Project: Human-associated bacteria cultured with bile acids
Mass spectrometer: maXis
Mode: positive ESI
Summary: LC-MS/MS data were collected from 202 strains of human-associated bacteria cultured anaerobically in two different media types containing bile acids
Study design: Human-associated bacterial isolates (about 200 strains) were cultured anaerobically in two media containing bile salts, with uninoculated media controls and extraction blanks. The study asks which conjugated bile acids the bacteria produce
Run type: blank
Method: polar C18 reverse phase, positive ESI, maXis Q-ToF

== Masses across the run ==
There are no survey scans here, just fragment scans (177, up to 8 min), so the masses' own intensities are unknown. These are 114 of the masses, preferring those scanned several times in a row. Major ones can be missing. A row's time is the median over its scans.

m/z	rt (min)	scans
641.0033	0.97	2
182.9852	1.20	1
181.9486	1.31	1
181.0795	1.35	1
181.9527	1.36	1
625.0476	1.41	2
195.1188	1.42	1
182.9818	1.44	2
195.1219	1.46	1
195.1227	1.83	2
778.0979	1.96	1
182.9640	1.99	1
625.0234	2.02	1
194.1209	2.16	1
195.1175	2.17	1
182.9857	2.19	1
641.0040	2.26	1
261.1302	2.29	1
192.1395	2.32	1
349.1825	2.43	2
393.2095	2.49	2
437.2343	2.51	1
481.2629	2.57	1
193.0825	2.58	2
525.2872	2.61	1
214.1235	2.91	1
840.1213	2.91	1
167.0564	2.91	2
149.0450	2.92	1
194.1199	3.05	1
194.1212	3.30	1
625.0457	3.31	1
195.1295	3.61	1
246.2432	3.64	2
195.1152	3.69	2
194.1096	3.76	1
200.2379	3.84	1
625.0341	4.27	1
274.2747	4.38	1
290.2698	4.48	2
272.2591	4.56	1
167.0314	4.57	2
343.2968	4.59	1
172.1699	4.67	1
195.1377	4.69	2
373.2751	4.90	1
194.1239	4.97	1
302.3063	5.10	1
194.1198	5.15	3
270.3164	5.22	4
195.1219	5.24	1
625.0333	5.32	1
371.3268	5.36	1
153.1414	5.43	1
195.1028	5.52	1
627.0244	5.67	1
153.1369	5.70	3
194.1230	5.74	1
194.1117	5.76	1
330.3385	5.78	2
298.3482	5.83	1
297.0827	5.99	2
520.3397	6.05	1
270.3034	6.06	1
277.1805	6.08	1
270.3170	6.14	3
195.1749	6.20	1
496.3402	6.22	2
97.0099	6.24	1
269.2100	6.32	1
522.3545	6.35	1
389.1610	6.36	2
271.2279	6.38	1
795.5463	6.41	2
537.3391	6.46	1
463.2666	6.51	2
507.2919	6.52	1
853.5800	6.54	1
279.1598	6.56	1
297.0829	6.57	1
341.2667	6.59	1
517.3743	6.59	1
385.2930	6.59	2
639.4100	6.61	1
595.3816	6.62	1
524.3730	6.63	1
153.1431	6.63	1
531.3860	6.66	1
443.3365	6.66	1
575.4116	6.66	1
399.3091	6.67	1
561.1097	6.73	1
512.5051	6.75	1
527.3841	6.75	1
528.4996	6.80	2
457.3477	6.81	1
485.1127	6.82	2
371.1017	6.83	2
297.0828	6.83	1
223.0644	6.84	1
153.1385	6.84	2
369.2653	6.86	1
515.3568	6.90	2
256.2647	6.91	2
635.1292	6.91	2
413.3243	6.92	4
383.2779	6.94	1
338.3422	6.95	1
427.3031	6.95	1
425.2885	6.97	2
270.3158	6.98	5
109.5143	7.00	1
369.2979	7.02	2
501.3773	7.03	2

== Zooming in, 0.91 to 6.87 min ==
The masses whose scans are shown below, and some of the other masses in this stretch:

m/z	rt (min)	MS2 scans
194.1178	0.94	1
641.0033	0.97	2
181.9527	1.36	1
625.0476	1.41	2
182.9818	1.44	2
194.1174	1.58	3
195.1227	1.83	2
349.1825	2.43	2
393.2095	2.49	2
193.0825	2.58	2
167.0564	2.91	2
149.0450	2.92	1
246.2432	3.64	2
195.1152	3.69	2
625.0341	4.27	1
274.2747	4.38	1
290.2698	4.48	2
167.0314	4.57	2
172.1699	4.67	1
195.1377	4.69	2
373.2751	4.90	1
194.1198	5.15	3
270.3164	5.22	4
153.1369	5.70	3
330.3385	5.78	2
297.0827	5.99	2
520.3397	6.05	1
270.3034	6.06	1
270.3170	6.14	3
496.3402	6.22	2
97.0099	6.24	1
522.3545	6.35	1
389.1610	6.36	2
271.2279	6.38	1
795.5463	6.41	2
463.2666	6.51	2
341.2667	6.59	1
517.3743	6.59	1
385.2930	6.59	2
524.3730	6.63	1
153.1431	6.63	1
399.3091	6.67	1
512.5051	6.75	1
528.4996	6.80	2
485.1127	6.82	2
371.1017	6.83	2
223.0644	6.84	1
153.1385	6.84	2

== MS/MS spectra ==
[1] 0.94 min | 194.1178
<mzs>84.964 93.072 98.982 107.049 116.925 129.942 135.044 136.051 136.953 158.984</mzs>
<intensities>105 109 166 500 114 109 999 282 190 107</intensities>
Composition C11H16NO2+; not identified further. Confidence 0.98.
Peak assignments: 136.051 = C8H8O2+•; 135.044 = C8H7O2+ (C3H9N lost); 107.049 = C7H7O+ (C4H9NO lost)

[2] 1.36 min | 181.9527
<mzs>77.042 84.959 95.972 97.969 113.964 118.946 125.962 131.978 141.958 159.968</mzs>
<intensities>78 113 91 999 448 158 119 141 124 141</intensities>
Likely inorganic or metal-containing ion. Confidence 0.65.

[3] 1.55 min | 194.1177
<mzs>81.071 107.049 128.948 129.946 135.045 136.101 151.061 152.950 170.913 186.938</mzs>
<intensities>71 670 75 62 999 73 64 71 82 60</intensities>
Composition C11H16NO2+; not identified further. Confidence 0.99.
Peak assignments: 135.045 = C8H7O2+ (C3H9N lost); 107.049 = C7H7O+ (C4H9NO lost); 81.071 = C6H9+

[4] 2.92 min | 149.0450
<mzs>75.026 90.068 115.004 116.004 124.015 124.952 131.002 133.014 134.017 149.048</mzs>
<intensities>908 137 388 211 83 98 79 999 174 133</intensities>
Composition C6H13S2+; not identified further. Confidence 0.93.
Peak assignments: 133.014 = C5H9S2+ (CH4 lost); 75.026 = C3H7S+ (C3H6S lost)

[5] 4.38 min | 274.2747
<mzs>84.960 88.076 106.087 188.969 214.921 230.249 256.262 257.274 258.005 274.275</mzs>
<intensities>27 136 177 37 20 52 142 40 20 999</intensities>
C16H36NO2+; most likely C16H35NO2 as [M+H]+. No structure assigned. Confidence 0.90.
Peak assignments: 274.275 = C16H36NO2+ precursor; 230.249 = C14H32NO+ (C2H4O lost); 106.087 = C4H12NO2+; 88.076 = C4H10NO+
Ranked candidates: Lauryldiethanolamine, CCCCCCCCCCCCN(CCO)CCO as [M+H]+, p=35%; Palmitic acid, CCCCCCCCCCCCCCCC(=O)O as [M+NH4]+, p=30%; Methyl pentadecanoate, CCCCCCCCCCCCCCC(=O)OC as [M+NH4]+, p=3%; none of these, p=32%

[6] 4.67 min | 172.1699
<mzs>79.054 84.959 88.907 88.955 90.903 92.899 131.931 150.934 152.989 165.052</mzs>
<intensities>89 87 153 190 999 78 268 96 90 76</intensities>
Best ion formula, uncertain: C10H22NO+. Some main peaks are unassigned, so the spectrum may be mixed.

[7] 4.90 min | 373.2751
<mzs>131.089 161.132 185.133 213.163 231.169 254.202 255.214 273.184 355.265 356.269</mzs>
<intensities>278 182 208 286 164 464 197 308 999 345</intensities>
Composition C24H37O3+; not identified further. Confidence 0.95. Likely class: Steroids and steroid derivatives.
Peak assignments: 355.265 = C24H35O2+ (H2O lost); 273.184 = C18H25O2+; 254.202 = C19H26+•; 213.163 = C16H21+; 185.133 = C14H17+; 161.132 = C12H17+

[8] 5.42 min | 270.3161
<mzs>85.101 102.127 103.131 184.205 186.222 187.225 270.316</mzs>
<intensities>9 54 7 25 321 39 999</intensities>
Composition C18H40N+; not identified further. Confidence 1.00.
Peak assignments: 270.316 = C18H40N+ precursor; 186.222 = C12H28N+ (C6H12 lost); 184.205 = C12H26N+ (C6H14 lost); 102.127 = C6H16N+

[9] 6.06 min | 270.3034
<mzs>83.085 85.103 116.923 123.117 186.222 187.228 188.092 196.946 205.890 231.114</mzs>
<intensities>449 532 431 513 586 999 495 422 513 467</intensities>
Unknown.

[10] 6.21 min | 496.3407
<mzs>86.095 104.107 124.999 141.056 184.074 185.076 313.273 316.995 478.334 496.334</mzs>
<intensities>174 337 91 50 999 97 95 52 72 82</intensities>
Composition C24H51NO7P+; not identified further. Confidence 1.00. Likely class: Glycerophospholipids.
Peak assignments: 496.334 = C24H51NO7P+ precursor; 313.273 = C19H37O3+; 184.074 = C5H15NO4P+; 124.999 = C2H6O4P+; 104.107 = C5H14NO+

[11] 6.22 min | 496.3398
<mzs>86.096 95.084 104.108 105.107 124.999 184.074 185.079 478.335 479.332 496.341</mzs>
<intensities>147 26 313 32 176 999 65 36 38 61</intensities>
LPC 16:0, C24H50NO7P, [M+H]+; lysophosphatidylcholine by its class-specific fragments.
Peak assignments: 496.341 = C24H51NO7P+ precursor; 184.074 = C5H15NO4P+; 124.999 = C2H6O4P+; 104.108 = C5H14NO+; 86.096 = C5H12N+

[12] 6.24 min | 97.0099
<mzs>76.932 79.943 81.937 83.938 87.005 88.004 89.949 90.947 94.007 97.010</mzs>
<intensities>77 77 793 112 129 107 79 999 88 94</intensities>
Likely inorganic or metal-containing ion. Confidence 0.65.

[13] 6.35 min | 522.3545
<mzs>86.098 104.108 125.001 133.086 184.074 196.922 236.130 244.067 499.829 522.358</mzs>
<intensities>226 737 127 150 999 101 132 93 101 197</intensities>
lysophosphatidylcholine; LPC 18:1; C26H52NO7P; [M+H]+.
Peak assignments: 522.358 = C26H53NO7P+ precursor; 184.074 = C5H15NO4P+; 104.108 = C5H14NO+

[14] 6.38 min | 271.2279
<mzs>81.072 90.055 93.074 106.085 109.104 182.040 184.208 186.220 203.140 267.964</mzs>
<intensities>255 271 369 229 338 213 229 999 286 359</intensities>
Unknown.

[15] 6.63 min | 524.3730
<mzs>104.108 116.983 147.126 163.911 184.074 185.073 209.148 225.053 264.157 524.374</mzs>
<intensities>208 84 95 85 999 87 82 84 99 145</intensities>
lysophosphatidylcholine; LPC 18:0; C26H54NO7P; [M+H]+.
Peak assignments: 524.374 = C26H55NO7P+ precursor; 184.074 = C5H15NO4P+; 104.108 = C5H14NO+

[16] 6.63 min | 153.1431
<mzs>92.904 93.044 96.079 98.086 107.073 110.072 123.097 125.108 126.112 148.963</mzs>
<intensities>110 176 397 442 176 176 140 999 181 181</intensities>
Unknown.

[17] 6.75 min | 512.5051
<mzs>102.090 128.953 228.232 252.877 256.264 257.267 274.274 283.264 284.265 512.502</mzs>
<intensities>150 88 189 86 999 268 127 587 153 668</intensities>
Composition C32H66NO3+; not identified further. Confidence 0.93.
Peak assignments: 512.502 = C32H66NO3+ precursor; 283.264 = C18H35O2+; 274.274 = C16H36NO2+; 256.264 = C16H34NO+; 228.232 = C14H30NO+

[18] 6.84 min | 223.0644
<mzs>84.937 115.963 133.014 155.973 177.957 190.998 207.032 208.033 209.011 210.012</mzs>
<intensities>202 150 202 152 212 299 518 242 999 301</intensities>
Likely siloxane background ion. This scan alone may not settle the call. Confidence 0.93.

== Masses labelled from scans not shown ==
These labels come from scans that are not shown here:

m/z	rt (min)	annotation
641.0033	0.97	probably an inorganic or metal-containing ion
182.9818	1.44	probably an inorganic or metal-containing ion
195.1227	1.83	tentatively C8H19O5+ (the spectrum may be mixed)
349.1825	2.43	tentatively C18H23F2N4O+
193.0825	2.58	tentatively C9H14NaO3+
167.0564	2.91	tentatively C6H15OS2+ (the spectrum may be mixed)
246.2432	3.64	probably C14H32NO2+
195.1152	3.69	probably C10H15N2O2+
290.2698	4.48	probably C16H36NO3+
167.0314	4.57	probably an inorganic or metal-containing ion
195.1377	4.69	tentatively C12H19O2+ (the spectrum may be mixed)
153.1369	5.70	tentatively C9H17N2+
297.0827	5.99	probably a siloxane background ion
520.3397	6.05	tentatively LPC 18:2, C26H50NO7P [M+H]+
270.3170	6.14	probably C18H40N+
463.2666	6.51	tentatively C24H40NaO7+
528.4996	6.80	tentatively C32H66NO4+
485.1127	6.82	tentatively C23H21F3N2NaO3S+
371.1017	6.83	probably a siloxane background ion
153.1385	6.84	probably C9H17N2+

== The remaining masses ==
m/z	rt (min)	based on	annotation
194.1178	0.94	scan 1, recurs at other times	C11H16NO2+ (perhaps background, or a peak's tail)
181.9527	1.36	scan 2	probably an inorganic or metal-containing ion
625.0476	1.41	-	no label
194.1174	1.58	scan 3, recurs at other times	C11H16NO2+ (perhaps background, or a peak's tail)
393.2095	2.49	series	likely a PEG-type polymer or detergent, in a series with steps of C2H4O
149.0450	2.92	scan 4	C6H13S2+
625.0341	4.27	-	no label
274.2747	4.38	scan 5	probably C16H35NO2 [M+H]+
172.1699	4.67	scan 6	tentatively C10H22NO+ (the spectrum may be mixed)
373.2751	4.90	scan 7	C24H37O3+
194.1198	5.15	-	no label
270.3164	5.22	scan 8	C18H40N+
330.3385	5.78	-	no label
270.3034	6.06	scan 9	no label
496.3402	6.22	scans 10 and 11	LPC 16:0, C24H50NO7P [M+H]+
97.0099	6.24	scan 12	probably an inorganic or metal-containing ion
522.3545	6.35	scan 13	LPC 18:1, C26H52NO7P [M+H]+
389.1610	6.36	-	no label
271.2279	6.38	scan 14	no label
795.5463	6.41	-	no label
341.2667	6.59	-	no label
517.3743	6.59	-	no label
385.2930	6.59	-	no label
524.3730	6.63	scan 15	LPC 18:0, C26H54NO7P [M+H]+
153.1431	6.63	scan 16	no label
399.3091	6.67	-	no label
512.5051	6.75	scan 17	C32H66NO3+
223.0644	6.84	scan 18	probably a siloxane background ion